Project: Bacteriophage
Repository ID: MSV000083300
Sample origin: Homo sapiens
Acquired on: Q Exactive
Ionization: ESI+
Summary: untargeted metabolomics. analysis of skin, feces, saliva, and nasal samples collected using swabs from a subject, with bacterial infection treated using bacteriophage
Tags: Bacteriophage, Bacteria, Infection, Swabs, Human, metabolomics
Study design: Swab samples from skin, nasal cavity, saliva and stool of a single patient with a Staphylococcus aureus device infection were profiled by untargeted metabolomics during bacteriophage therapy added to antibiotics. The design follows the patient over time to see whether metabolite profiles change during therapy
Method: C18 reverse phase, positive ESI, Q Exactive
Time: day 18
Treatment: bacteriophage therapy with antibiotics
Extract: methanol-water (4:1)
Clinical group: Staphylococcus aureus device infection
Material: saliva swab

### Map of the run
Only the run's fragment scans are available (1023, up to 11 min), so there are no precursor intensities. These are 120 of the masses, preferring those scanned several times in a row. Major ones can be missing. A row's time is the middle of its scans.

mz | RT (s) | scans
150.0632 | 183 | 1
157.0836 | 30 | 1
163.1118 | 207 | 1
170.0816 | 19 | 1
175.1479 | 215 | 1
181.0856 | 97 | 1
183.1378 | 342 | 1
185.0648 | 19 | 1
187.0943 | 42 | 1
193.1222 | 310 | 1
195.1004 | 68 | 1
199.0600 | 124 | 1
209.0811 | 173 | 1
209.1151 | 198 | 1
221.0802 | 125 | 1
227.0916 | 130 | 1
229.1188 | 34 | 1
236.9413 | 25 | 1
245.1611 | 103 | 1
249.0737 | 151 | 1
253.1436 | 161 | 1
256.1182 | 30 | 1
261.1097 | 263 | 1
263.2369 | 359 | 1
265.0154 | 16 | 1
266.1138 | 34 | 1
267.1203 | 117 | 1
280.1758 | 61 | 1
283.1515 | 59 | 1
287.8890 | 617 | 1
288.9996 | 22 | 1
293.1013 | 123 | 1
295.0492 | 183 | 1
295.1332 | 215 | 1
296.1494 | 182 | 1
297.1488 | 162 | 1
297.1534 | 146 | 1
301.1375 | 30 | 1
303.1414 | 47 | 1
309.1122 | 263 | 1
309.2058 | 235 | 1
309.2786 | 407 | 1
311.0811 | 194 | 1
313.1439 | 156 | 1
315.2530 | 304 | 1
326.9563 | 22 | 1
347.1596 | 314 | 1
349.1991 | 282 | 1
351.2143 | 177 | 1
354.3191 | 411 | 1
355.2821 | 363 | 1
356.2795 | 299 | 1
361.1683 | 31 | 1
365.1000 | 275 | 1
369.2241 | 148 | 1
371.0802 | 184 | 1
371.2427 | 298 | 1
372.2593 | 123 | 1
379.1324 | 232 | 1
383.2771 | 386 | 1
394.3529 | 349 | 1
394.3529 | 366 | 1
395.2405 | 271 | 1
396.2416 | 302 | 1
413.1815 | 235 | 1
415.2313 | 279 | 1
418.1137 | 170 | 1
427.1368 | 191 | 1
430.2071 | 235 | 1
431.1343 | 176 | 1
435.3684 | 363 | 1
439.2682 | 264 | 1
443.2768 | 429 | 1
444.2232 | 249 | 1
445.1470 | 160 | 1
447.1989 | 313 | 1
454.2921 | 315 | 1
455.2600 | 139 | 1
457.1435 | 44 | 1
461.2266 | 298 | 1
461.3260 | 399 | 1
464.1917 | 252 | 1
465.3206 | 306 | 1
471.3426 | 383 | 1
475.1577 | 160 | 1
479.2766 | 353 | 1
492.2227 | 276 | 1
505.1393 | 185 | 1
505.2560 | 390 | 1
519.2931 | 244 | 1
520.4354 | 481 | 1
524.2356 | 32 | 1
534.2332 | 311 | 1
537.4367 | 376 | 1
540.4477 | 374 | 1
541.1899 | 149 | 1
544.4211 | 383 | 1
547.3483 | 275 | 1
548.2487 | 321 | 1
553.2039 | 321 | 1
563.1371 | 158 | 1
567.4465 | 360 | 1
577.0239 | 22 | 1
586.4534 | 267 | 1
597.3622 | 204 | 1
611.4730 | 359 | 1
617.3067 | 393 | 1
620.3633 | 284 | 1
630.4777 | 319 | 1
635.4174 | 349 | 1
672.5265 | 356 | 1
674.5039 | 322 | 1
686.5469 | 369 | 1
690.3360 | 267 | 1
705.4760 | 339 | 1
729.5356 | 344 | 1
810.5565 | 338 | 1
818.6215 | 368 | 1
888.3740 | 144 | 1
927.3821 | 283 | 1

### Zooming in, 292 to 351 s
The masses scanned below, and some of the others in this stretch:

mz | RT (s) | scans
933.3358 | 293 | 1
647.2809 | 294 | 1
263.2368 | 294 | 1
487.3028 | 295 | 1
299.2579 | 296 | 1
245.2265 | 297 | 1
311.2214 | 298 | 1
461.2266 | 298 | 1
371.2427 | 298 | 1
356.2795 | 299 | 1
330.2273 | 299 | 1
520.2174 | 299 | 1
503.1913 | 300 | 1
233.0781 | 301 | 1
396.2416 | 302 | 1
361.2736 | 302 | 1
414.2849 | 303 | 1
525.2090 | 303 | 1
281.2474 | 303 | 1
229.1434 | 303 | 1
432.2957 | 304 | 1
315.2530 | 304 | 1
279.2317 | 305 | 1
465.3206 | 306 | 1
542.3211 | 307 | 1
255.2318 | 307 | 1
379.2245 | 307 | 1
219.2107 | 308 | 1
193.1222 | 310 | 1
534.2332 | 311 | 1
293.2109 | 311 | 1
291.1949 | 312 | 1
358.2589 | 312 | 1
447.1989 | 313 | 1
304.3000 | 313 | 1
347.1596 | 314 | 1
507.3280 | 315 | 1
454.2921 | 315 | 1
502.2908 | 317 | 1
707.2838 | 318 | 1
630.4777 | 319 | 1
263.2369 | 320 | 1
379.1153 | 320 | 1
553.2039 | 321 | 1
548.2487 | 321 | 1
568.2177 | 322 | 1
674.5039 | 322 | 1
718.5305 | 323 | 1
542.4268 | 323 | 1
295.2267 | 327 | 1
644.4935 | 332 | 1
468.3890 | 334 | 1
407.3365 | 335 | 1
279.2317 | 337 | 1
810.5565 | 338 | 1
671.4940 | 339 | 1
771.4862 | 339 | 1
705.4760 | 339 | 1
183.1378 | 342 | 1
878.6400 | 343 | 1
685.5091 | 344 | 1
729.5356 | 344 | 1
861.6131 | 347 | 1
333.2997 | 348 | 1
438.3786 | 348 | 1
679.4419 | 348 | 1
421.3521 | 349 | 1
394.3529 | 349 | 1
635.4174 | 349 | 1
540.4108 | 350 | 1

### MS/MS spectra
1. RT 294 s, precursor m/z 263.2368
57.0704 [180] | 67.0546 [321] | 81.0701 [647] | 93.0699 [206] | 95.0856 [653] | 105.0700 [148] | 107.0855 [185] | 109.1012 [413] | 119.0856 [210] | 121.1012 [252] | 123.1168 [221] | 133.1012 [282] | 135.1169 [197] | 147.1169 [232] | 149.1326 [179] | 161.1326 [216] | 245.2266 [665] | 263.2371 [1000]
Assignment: Ion formula C18H31O+; adduct and structure open. Class: Fatty Acyls.
Peaks:
263.2371: C18H31O+ (precursor)
245.2266: C18H29+ (loss of H2O)
161.1326: C12H17+ (loss of C6H14O)
149.1326: C11H17+ (loss of C7H14O)
147.1169: C11H15+ (loss of C7H16O)
135.1169: C10H15+ (loss of C8H16O)
133.1012: C10H13+ (loss of C8H18O)
123.1168: C9H15+ (loss of C9H16O)
121.1012: C9H13+ (loss of C9H18O)
119.0856: C9H11+ (loss of C9H20O)
109.1012: C8H13+ (loss of C10H18O)
107.0855: C8H11+ (loss of C10H20O)
105.0700: C8H9+ (loss of C10H22O)
95.0856: C7H11+ (loss of C11H20O)
93.0699: C7H9+ (loss of C11H22O)
81.0701: C6H9+ (loss of C12H22O)
67.0546: C5H7+ (loss of C13H24O)
57.0704: C4H9+

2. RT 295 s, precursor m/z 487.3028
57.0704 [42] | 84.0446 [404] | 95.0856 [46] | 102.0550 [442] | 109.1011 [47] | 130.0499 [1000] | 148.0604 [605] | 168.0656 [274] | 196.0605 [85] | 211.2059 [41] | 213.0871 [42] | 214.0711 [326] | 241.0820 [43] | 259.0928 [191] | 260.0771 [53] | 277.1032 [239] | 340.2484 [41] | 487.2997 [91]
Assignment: By mass alone: 168.0656 C8H10NO3+, 148.0604 C5H10NO4+, 130.0499 C5H8NO3+, 102.0550 C4H8NO2+, 84.0446 C4H6NO+. Often a marker: 84.0446 (glutamate or glutamine fragment); isomers are possible. No formula scored well. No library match.

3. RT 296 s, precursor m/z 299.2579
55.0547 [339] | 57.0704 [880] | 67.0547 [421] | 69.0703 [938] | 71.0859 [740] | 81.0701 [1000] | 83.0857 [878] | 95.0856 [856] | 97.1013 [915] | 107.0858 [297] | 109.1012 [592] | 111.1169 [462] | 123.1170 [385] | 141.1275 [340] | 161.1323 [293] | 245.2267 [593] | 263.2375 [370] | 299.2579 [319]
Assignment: Ion formula C18H35O3+; adduct and structure open. Class: Fatty Acyls.
Peaks:
299.2579: C18H35O3+ (precursor)
263.2375: C18H31O+ (loss of 2 H2O)
245.2267: C18H29+ (loss of 3 H2O)
161.1323: C12H17+
141.1275: C9H17O+ (loss of C9H18O2)
123.1170: C9H15+ (loss of C9H20O3)
111.1169: C8H15+ (loss of C10H20O3)
109.1012: C8H13+ (loss of C10H22O3)
107.0858: C8H11+
97.1013: C7H13+
95.0856: C7H11+
83.0857: C6H11+
81.0701: C6H9+
71.0859: C5H11+
69.0703: C5H9+
67.0547: C5H7+
57.0704: C4H9+
55.0547: C4H7+

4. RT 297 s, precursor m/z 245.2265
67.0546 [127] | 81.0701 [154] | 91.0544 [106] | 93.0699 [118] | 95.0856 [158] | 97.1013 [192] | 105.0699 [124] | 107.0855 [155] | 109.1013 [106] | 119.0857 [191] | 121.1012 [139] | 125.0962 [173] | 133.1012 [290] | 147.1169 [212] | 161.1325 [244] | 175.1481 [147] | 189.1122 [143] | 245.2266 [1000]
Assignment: Ion formula C18H29+; adduct and structure open.
Peaks:
245.2266: C18H29+ (precursor)
175.1481: C13H19+ (loss of C5H10)
161.1325: C12H17+ (loss of C6H12)
147.1169: C11H15+ (loss of C7H14)
133.1012: C10H13+ (loss of C8H16)
121.1012: C9H13+ (loss of C9H16)
119.0857: C9H11+ (loss of C9H18)
109.1013: C8H13+ (loss of C10H16)
107.0855: C8H11+ (loss of C10H18)
105.0699: C8H9+ (loss of C10H20)
97.1013: C7H13+ (loss of C11H16)
95.0856: C7H11+ (loss of C11H18)
93.0699: C7H9+ (loss of C11H20)
91.0544: C7H7+ (loss of C11H22)
81.0701: C6H9+ (loss of C12H20)
67.0546: C5H7+ (loss of C13H22)

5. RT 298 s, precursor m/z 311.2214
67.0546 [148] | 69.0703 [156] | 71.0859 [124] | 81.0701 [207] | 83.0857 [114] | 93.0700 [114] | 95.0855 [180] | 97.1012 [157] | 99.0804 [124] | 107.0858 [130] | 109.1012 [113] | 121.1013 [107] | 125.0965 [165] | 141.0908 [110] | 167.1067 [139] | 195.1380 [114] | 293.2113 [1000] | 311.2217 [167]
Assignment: Level 3: related to FA 18:3;O, with +O (+15.9949 Da). (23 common, 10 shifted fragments) Ion C18H31O4+, neutral C18H30O4. The scaffold is a hypothesis.
Peaks:
311.2217: C18H31O4+ (precursor)
293.2113: C18H29O3+ (loss of H2O)
195.1380: C12H19O2+ (loss of C6H12O2)
167.1067: C10H15O2+ (loss of C8H16O2)
141.0908: C8H13O2+ (loss of C10H18O2)
125.0965: C8H13O+ (loss of C10H18O3)
121.1013: C9H13+ (loss of C9H18O4)
109.1012: C8H13+
107.0858: C8H11+
99.0804: C6H11O+
97.1012: C7H13+
95.0855: C7H11+
93.0700: C7H9+
83.0857: C6H11+
81.0701: C6H9+
71.0859: C5H11+
69.0703: C5H9+
67.0546: C5H7+

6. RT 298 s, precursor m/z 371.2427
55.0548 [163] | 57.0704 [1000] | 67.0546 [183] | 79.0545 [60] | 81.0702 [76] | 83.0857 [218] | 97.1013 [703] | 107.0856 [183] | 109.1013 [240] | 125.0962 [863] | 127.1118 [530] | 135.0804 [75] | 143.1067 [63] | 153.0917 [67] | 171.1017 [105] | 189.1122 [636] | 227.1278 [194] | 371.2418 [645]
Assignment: Ion formula probably C20H35O6+.
Peaks:
371.2418: C20H35O6+ (precursor)
227.1278: C12H19O4+ (loss of C8H16O2)
189.1122: C9H17O4+ (loss of C11H18O2)
171.1017: C9H15O3+
153.0917: C9H13O2+
143.1067: C8H15O2+
135.0804: C9H11O+
127.1118: C8H15O+
125.0962: C8H13O+
109.1013: C8H13+
107.0856: C8H11+
97.1013: C7H13+
83.0857: C6H11+
81.0702: C6H9+
79.0545: C6H7+
67.0546: C5H7+
57.0704: C4H9+
55.0548: C4H7+

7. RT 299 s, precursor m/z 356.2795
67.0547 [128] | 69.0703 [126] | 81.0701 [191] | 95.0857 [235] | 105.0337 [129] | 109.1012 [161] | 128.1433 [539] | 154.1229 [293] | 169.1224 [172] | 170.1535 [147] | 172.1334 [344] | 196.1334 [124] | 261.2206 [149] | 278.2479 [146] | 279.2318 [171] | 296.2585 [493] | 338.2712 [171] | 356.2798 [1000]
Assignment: Ion formula C20H38NO4+; adduct and structure open.
Peaks:
356.2798: C20H38NO4+ (precursor)
296.2585: C18H34NO2+ (loss of C2H4O2)
279.2318: C18H31O2+ (loss of C2H7NO2)
278.2479: C18H32NO+ (loss of C2H6O3)
261.2206: C18H29O+
196.1334: C11H18NO2+ (loss of C9H20O2)
172.1334: C9H18NO2+ (loss of C11H20O2)
170.1535: C10H20NO+ (loss of C10H18O3)
169.1224: C10H17O2+ (loss of C10H21NO2)
154.1229: C9H16NO+
128.1433: C8H18N+
109.1012: C8H13+
105.0337: C7H5O+
95.0857: C7H11+
81.0701: C6H9+
69.0703: C5H9+
67.0547: C5H7+

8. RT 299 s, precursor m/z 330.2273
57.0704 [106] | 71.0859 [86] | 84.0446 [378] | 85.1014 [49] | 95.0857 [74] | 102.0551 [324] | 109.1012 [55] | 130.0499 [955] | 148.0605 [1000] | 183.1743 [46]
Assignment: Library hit: glutamate dodecanoic acid; C17H31NO5; [M+H]+; CCCCCCCCCCCC(=O)NC(CCC(=O)O)C(=O)O. Chain, branch and double-bond positions are not determined.
Peaks:
183.1743: C12H23O+ (loss of C5H9NO4)
148.0605: C5H10NO4+ (loss of C12H22O)
130.0499: C5H8NO3+
109.1012: C8H13+
102.0551: C4H8NO2+
95.0857: C7H11+
85.1014: C6H13+
84.0446: C4H6NO+
71.0859: C5H11+
57.0704: C4H9+

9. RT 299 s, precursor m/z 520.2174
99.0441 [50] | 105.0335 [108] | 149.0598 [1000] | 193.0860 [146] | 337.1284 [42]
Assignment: Likely formula C26H30O10 ([M+NH4]+, ion C26H34NO10+).
Peaks:
337.1284: C17H21O7+ (loss of C9H13NO3)
193.0860: C11H13O3+
149.0598: C9H9O2+
105.0335: C7H5O+
99.0441: C5H7O2+
Structure candidates for C26H30O10 [M+NH4]+, most likely first:
O=C(CCC(=O)OCCOCCOC(=O)c1ccccc1)OCCOCCOC(=O)c1ccccc1 (in silico), p=0.23
something else, p=0.77

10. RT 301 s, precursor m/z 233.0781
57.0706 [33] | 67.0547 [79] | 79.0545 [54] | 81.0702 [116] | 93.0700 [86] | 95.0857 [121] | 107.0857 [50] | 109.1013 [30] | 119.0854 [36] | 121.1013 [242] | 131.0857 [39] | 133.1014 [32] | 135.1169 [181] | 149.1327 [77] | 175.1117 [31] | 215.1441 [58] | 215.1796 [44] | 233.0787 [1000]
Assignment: Likely formula C11H14O4 ([M+Na]+, ion C11H14NaO4+).
Peaks:
233.0787: C11H14NaO4+ (precursor)
131.0857: C10H11+ (loss of CH3NaO4)
121.1013: C9H13+ (loss of C2HNaO4)
119.0854: C9H11+ (loss of C2H3NaO4)
109.1013: C8H13+ (loss of C3HNaO4)
107.0857: C8H11+ (loss of C3H3NaO4)
95.0857: C7H11+ (loss of C4H3NaO4)
93.0700: C7H9+ (loss of C4H5NaO4)
81.0702: C6H9+ (loss of C5H5NaO4)
79.0545: C6H7+ (loss of C5H7NaO4)
67.0547: C5H7+ (loss of C6H7NaO4)
57.0706: C4H9+ (loss of C7H5NaO4)

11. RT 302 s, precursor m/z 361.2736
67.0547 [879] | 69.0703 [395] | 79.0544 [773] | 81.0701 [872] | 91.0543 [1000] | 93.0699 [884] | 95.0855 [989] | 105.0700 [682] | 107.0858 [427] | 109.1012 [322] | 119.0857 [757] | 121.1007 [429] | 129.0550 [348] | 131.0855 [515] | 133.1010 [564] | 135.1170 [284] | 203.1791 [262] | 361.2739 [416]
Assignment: Ion formula C23H37O3+; adduct and structure open.
Peaks:
361.2739: C23H37O3+ (precursor)
203.1791: C15H23+ (loss of C8H14O3)
135.1170: C10H15+
133.1010: C10H13+
131.0855: C10H11+
129.0550: C6H9O3+
121.1007: C9H13+
119.0857: C9H11+
109.1012: C8H13+
107.0858: C8H11+
105.0700: C8H9+
95.0855: C7H11+
93.0699: C7H9+
91.0543: C7H7+
81.0701: C6H9+
79.0544: C6H7+
69.0703: C5H9+
67.0547: C5H7+

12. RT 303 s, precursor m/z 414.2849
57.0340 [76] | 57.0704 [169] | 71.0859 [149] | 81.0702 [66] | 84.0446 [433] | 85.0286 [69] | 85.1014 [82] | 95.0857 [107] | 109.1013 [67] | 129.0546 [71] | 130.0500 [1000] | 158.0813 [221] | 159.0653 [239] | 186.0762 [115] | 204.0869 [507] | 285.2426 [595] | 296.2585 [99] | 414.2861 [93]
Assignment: Ion formula C22H40NO6+; adduct and structure open.
Peaks:
414.2861: C22H40NO6+ (precursor)
296.2585: C18H34NO2+ (loss of C4H6O4)
285.2426: C17H33O3+ (loss of C5H7NO3)
204.0869: C8H14NO5+
186.0762: C8H12NO4+
159.0653: C7H11O4+
158.0813: C7H12NO3+
130.0500: C5H8NO3+
129.0546: C6H9O3+
109.1013: C8H13+
95.0857: C7H11+
85.1014: C6H13+
85.0286: C4H5O2+
84.0446: C4H6NO+
81.0702: C6H9+
71.0859: C5H11+
57.0704: C4H9+
57.0340: C3H5O+

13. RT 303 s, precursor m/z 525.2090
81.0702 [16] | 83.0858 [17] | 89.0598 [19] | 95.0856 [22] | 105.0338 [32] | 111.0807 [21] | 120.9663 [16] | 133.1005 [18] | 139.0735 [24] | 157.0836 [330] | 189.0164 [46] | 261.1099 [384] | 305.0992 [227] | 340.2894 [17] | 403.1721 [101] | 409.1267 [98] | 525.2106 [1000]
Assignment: Likely formula C27H34O9 ([M+Na]+, ion C27H34NaO9+). Class: Benzene and substituted derivatives.
Peaks:
525.2106: C27H34NaO9+ (precursor)
409.1267: C21H22NaO7+ (loss of C6H12O2)
403.1721: C20H28NaO7+ (loss of C7H6O2)
305.0992: C14H18NaO6+
261.1099: C13H18NaO4+
189.0164: C8H6NaO4+
157.0836: C6H14NaO3+
139.0735: C6H12NaO2+
133.1005: C10H13+
111.0807: C7H11O+
105.0338: C7H5O+
95.0856: C7H11+
89.0598: C4H9O2+
83.0858: C6H11+
81.0702: C6H9+

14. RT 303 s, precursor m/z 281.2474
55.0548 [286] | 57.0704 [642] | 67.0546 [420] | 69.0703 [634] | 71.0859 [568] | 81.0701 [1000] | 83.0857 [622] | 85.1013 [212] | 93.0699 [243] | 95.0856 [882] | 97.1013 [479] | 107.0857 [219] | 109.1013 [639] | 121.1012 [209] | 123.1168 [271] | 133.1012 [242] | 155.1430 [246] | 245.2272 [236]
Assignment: Ion formula C18H33O2+; adduct and structure open. Class: Fatty Acyls.
Peaks:
245.2272: C18H29+ (loss of 2 H2O)
155.1430: C10H19O+ (loss of C8H14O)
133.1012: C10H13+
123.1168: C9H15+ (loss of C9H18O2)
121.1012: C9H13+ (loss of C9H20O2)
109.1013: C8H13+ (loss of C10H20O2)
107.0857: C8H11+ (loss of C10H22O2)
97.1013: C7H13+ (loss of C11H20O2)
95.0856: C7H11+ (loss of C11H22O2)
93.0699: C7H9+ (loss of C11H24O2)
85.1013: C6H13+ (loss of C12H20O2)
83.0857: C6H11+ (loss of C12H22O2)
81.0701: C6H9+
71.0859: C5H11+
69.0703: C5H9+
67.0546: C5H7+
57.0704: C4H9+
55.0548: C4H7+

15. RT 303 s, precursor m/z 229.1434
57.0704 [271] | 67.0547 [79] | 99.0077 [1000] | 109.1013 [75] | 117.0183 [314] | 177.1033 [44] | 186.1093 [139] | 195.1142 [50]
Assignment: Likely formula C12H20O4 ([M+H]+, ion C12H21O4+). Class: Fatty Acyls.
Peaks:
117.0183: C4H5O4+ (loss of C8H16)
109.1013: C8H13+ (loss of C4H8O4)
99.0077: C4H3O3+ (loss of C8H18O)
67.0547: C5H7+ (loss of C7H14O4)
57.0704: C4H9+ (loss of C8H12O4)

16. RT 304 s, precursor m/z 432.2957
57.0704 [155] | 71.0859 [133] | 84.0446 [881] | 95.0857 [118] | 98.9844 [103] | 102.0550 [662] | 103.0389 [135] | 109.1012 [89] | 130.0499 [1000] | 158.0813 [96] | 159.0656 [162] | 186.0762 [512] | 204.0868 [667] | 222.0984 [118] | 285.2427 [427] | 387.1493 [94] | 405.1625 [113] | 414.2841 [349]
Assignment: Likely formula C22H41NO7 ([M+H]+, ion C22H42NO7+). Class: Carboxylic acids and derivatives.
Peaks:
414.2841: C22H40NO6+ (loss of H2O)
285.2427: C17H33O3+ (loss of C5H9NO4)
204.0868: C8H14NO5+
186.0762: C8H12NO4+
159.0656: C7H11O4+
158.0813: C7H12NO3+
130.0499: C5H8NO3+
109.1012: C8H13+
103.0389: C4H7O3+
102.0550: C4H8NO2+
95.0857: C7H11+
84.0446: C4H6NO+
71.0859: C5H11+
57.0704: C4H9+

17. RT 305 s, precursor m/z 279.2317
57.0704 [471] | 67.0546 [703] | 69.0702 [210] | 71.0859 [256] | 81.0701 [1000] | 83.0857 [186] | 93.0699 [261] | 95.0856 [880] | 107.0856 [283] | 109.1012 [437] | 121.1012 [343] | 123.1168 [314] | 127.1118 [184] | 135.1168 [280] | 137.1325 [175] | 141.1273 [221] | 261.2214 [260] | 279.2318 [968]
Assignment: Ion formula C18H31O2+; adduct and structure open.
Peaks:
279.2318: C18H31O2+ (precursor)
261.2214: C18H29O+ (loss of H2O)
141.1273: C9H17O+ (loss of C9H14O)
137.1325: C10H17+ (loss of C8H14O2)
135.1168: C10H15+ (loss of C8H16O2)
127.1118: C8H15O+ (loss of C10H16O)
123.1168: C9H15+ (loss of C9H16O2)
121.1012: C9H13+ (loss of C9H18O2)
109.1012: C8H13+ (loss of C10H18O2)
107.0856: C8H11+ (loss of C10H20O2)
95.0856: C7H11+ (loss of C11H20O2)
93.0699: C7H9+ (loss of C11H22O2)
83.0857: C6H11+ (loss of C12H20O2)
81.0701: C6H9+ (loss of C12H22O2)
71.0859: C5H11+
69.0702: C5H9+
67.0546: C5H7+
57.0704: C4H9+

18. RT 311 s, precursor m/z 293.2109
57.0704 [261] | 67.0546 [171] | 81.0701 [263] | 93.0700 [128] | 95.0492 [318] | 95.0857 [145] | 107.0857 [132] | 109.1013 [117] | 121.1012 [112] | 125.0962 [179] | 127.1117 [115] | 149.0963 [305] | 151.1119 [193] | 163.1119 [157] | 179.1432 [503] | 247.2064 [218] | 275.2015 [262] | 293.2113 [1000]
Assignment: Ion formula C18H29O3+; adduct and structure open.
Peaks:
293.2113: C18H29O3+ (precursor)
275.2015: C18H27O2+ (loss of H2O)
247.2064: C17H27O+ (loss of CH2O2)
179.1432: C12H19O+ (loss of C6H10O2)
163.1119: C11H15O+ (loss of C7H14O2)
151.1119: C10H15O+ (loss of C8H14O2)
149.0963: C10H13O+ (loss of C8H16O2)
127.1117: C8H15O+ (loss of C10H14O2)
125.0962: C8H13O+ (loss of C10H16O2)
121.1012: C9H13+ (loss of C9H16O3)
109.1013: C8H13+ (loss of C10H16O3)
107.0857: C8H11+ (loss of C10H18O3)
95.0857: C7H11+ (loss of C11H18O3)
95.0492: C6H7O+ (loss of C12H22O2)
93.0700: C7H9+
81.0701: C6H9+
67.0546: C5H7+
57.0704: C4H9+

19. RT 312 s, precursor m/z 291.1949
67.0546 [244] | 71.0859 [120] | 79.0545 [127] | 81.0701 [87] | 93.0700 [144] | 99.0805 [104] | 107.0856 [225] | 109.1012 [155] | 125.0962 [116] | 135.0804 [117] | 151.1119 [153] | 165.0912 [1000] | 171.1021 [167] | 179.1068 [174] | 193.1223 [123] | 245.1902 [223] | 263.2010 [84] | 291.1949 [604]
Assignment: Ion formula C18H27O3+; adduct and structure open.
Peaks:
291.1949: C18H27O3+ (precursor)
263.2010: C17H27O2+ (loss of CO)
245.1902: C17H25O+ (loss of CH2O2)
193.1223: C12H17O2+ (loss of C6H10O)
179.1068: C11H15O2+ (loss of C7H12O)
171.1021: C9H15O3+ (loss of C9H12)
165.0912: C10H13O2+ (loss of C8H14O)
151.1119: C10H15O+ (loss of C8H12O2)
135.0804: C9H11O+ (loss of C9H16O2)
125.0962: C8H13O+ (loss of C10H14O2)
109.1012: C8H13+ (loss of C10H14O3)
107.0856: C8H11+ (loss of C10H16O3)
99.0805: C6H11O+ (loss of C12H16O2)
93.0700: C7H9+ (loss of C11H18O3)
81.0701: C6H9+
79.0545: C6H7+
71.0859: C5H11+
67.0546: C5H7+

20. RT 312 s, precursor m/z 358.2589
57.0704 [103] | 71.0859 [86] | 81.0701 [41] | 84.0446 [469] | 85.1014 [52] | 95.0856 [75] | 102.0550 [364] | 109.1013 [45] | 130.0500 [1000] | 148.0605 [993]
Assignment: Level 2: C19H35NO5 | [M+H]+ | CCCCCCCCCCCCCC(=O)NC(CCC(=O)O)C(=O)O Chain isomers are possible.
Peaks:
148.0605: C5H10NO4+
130.0500: C5H8NO3+
109.1013: C8H13+
102.0550: C4H8NO2+
95.0856: C7H11+
85.1014: C6H13+
84.0446: C4H6NO+
81.0701: C6H9+

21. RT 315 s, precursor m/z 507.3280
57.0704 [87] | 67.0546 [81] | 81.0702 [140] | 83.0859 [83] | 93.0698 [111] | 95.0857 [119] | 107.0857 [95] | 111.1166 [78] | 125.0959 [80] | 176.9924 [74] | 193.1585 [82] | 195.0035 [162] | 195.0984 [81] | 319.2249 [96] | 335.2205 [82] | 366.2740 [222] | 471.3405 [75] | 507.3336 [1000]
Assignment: By mass alone: 125.0959 C8H13O+, 111.1166 C8H15+, 107.0857 C8H11+, 95.0857 C7H11+, 93.0698 C7H9+, 83.0859 C6H11+, 81.0702 C6H9+, 67.0546 C5H7+, 57.0704 C4H9+. No formula scored well. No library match.

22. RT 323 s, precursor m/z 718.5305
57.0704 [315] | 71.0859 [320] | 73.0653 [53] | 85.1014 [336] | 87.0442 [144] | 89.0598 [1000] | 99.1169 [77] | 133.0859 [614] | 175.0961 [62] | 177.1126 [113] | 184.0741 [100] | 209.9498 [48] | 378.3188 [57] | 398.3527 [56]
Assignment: Likely formula C35H72O13 ([M+NH4]+, ion C35H76NO13+). Class: Organooxygen compounds.
Peaks:
177.1126: C8H17O4+
175.0961: C8H15O4+
133.0859: C6H13O3+
99.1169: C7H15+
89.0598: C4H9O2+
87.0442: C4H7O2+
85.1014: C6H13+
73.0653: C4H9O+
71.0859: C5H11+
57.0704: C4H9+
Structure candidates for C35H72O13 [M+NH4]+, most likely first:
CCCCCCCCCCCOCCOCCOCCOCCOCCOCCOCCOCCOCCOCCOCCOCCO, p=0.48
something else, p=0.52

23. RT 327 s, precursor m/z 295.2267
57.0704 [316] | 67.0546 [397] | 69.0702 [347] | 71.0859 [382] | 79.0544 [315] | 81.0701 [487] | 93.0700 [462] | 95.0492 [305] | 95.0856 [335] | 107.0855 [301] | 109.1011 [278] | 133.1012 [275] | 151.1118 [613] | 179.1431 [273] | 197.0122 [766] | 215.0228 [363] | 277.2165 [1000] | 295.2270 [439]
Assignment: Likely formula C18H30O3 ([M+H]+, ion C18H31O3+).
Peaks:
295.2270: C18H31O3+ (precursor)
277.2165: C18H29O2+ (loss of H2O)
179.1431: C12H19O+ (loss of C6H12O2)
151.1118: C10H15O+ (loss of C8H16O2)
133.1012: C10H13+ (loss of C8H18O3)
109.1011: C8H13+ (loss of C10H18O3)
107.0855: C8H11+ (loss of C10H20O3)
95.0856: C7H11+
95.0492: C6H7O+
93.0700: C7H9+
81.0701: C6H9+
79.0544: C6H7+
71.0859: C5H11+
69.0702: C5H9+
67.0546: C5H7+
57.0704: C4H9+

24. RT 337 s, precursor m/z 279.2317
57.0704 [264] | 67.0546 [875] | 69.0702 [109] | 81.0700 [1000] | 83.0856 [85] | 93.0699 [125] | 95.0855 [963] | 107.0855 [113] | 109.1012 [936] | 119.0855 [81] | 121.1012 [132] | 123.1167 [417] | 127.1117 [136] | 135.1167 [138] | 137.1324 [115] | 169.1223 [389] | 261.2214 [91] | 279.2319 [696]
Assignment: Ion formula C18H31O2+; adduct and structure open.
Peaks:
279.2319: C18H31O2+ (precursor)
261.2214: C18H29O+ (loss of H2O)
169.1223: C10H17O2+ (loss of C8H14)
137.1324: C10H17+ (loss of C8H14O2)
135.1167: C10H15+ (loss of C8H16O2)
127.1117: C8H15O+ (loss of C10H16O)
123.1167: C9H15+ (loss of C9H16O2)
121.1012: C9H13+ (loss of C9H18O2)
119.0855: C9H11+ (loss of C9H20O2)
109.1012: C8H13+ (loss of C10H18O2)
107.0855: C8H11+ (loss of C10H20O2)
95.0855: C7H11+ (loss of C11H20O2)
93.0699: C7H9+ (loss of C11H22O2)
83.0856: C6H11+ (loss of C12H20O2)
81.0700: C6H9+ (loss of C12H22O2)
69.0702: C5H9+
67.0546: C5H7+
57.0704: C4H9+

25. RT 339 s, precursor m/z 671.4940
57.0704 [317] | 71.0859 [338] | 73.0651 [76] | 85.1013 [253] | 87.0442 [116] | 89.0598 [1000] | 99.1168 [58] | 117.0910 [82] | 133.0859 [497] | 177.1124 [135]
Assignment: [M+H]+ of C34H70O12; a weak lead is CCCCCCCCCCCCOCCOCCOCCOCCOCCOCCOCCOCCOCCOCCOCCO or something close to it. Class: Organooxygen compounds.
Peaks:
177.1124: C8H17O4+
133.0859: C6H13O3+
117.0910: C6H13O2+
99.1168: C7H15+
89.0598: C4H9O2+
87.0442: C4H7O2+
85.1013: C6H13+
73.0651: C4H9O+
71.0859: C5H11+
57.0704: C4H9+

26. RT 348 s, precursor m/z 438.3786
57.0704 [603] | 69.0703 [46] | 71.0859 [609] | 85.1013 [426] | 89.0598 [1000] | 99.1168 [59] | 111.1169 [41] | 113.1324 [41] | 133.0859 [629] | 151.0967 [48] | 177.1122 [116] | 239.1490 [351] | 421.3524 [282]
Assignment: Likely formula C23H48O6 ([M+NH4]+, ion C23H52NO6+). Class: Organooxygen compounds.
Peaks:
421.3524: C23H49O6+ (loss of NH3)
239.1490: C10H23O6+ (loss of C13H29N)
151.0967: C6H15O4+
113.1324: C8H17+
111.1169: C8H15+
99.1168: C7H15+
85.1013: C6H13+
71.0859: C5H11+
69.0703: C5H9+
57.0704: C4H9+

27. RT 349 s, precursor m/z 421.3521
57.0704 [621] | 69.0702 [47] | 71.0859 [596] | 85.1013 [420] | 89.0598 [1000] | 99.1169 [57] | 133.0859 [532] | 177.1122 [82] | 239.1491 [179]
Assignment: Elutes with scan 26, and together they fit one molecule, C23H48O6, as [M+NH4]+ there and [M+H]+ here. That would make the ion C23H49O6+.
Peaks:
239.1491: C10H23O6+ (loss of C13H26)
99.1169: C7H15+
85.1013: C6H13+
71.0859: C5H11+
69.0702: C5H9+
57.0704: C4H9+

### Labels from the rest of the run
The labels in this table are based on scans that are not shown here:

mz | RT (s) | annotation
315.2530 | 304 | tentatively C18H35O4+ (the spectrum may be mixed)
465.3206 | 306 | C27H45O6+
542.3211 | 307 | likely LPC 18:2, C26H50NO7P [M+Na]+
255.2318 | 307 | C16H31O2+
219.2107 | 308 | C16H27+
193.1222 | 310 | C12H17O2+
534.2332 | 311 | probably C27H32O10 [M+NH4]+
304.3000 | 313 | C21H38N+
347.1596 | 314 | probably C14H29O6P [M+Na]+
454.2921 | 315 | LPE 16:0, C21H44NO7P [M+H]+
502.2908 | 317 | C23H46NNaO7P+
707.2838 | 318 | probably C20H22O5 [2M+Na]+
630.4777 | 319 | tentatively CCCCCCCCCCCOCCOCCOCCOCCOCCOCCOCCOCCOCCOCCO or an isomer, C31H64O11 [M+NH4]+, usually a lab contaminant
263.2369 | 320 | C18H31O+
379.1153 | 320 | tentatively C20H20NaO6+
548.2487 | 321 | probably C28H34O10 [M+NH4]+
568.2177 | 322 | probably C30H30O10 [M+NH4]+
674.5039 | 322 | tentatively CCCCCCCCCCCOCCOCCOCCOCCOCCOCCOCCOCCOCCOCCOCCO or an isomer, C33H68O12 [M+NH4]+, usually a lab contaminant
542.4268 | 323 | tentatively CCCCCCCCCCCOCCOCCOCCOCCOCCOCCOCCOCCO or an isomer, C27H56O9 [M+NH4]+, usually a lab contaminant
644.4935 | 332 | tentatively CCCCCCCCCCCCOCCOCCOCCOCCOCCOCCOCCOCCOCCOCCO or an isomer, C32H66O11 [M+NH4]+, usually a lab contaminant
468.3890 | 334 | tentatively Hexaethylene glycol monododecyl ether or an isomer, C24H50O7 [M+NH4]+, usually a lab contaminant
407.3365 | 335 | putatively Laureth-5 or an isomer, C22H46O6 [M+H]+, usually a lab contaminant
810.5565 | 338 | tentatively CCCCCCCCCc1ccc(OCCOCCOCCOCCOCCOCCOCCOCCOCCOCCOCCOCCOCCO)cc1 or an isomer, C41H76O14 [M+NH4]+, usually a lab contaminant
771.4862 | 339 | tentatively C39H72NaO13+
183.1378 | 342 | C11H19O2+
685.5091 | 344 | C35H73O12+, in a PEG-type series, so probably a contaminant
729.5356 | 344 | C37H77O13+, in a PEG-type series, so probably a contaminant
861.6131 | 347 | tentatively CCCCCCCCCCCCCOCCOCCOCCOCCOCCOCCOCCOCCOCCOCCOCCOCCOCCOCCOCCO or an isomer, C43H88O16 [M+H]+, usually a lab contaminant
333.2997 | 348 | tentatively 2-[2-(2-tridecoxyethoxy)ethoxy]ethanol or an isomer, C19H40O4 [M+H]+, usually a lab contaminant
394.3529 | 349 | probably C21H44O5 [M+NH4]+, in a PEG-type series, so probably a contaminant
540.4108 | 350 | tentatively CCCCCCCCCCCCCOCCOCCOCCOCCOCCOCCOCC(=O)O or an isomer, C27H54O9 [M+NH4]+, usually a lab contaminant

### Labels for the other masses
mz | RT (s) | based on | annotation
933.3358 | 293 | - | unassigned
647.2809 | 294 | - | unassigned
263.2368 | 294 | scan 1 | C18H31O+
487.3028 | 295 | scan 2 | unassigned
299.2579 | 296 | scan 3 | C18H35O3+
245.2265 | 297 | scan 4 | C18H29+
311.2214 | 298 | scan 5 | C18H31O4+
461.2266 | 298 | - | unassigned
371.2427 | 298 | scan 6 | tentatively C20H35O6+
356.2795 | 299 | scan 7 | C20H38NO4+
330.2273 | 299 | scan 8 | putatively glutamate dodecanoic acid or an isomer, C17H31NO5 [M+H]+
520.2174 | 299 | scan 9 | probably C26H30O10 [M+NH4]+
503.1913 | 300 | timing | probably [M+H]+ of the molecule that gives 520.2174 (C26H30O10)
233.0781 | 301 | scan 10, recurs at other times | probably C11H14O4 [M+Na]+ (perhaps background, or a peak's tail)
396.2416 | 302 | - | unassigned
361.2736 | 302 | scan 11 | C23H37O3+
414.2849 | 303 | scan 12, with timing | probably [M+H-H2O]+ of the molecule that gives 432.2957 (C22H41NO7)
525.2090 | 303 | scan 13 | probably C27H34O9 [M+Na]+
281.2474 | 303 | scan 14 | C18H33O2+
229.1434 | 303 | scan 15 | probably C12H20O4 [M+H]+
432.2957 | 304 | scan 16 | probably C22H41NO7 [M+H]+
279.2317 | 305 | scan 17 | C18H31O2+
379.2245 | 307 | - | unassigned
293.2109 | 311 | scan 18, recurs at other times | C18H29O3+ (perhaps background, or a peak's tail)
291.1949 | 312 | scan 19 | C18H27O3+
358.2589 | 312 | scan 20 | putatively CCCCCCCCCCCCCC(=O)NC(CCC(=O)O)C(=O)O or an isomer, C19H35NO5 [M+H]+
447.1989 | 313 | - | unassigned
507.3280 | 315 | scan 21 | unassigned
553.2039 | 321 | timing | probably [M+Na]+ of the molecule that gives 548.2487 (C28H34O10)
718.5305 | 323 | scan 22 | probably C35H72O13 [M+NH4]+, in a PEG-type series, so probably a contaminant
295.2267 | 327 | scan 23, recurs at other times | probably C18H30O3 [M+H]+ (perhaps background, or a peak's tail)
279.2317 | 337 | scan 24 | C18H31O2+
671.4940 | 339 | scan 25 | tentatively CCCCCCCCCCCCOCCOCCOCCOCCOCCOCCOCCOCCOCCOCCOCCO or an isomer, C34H70O12 [M+H]+, usually a lab contaminant
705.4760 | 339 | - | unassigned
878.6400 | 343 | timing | probably [M+NH4]+ of the molecule that gives 861.6131 (C43H88O16), usually a lab contaminant
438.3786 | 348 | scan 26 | probably C23H48O6 [M+NH4]+, in a PEG-type series, so probably a contaminant
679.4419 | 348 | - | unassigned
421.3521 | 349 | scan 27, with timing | probably [M+H]+ of the molecule that gives 438.3786 (C23H48O6), in a PEG-type series, so probably a contaminant
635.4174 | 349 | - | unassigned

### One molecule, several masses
- At 299 s, 2 masses probably come from one molecule, C26H30O10: 520.2174 [M+NH4]+ and 503.1913 [M+H]+.
- At 304 s, 2 masses probably come from one molecule, C22H41NO7: 432.2957 [M+H]+ and 414.2849 [M+H-H2O]+.
- At 321 s, 2 masses probably come from one molecule, C28H34O10: 548.2487 [M+NH4]+ and 553.2039 [M+Na]+.
- At 347 s, 2 masses probably come from one molecule, tentatively CCCCCCCCCCCCCOCCOCCOCCOCCOCCOCCOCCOCCOCCOCCOCCOCCOCCOCCOCCO or an isomer (C43H88O16), usually a lab contaminant: 861.6131 [M+H]+ and 878.6400 [M+NH4]+.
- At 348 s, 2 masses probably come from one molecule, C23H48O6, in a PEG-type series, so probably a contaminant: 438.3786 [M+NH4]+ and 421.3521 [M+H]+.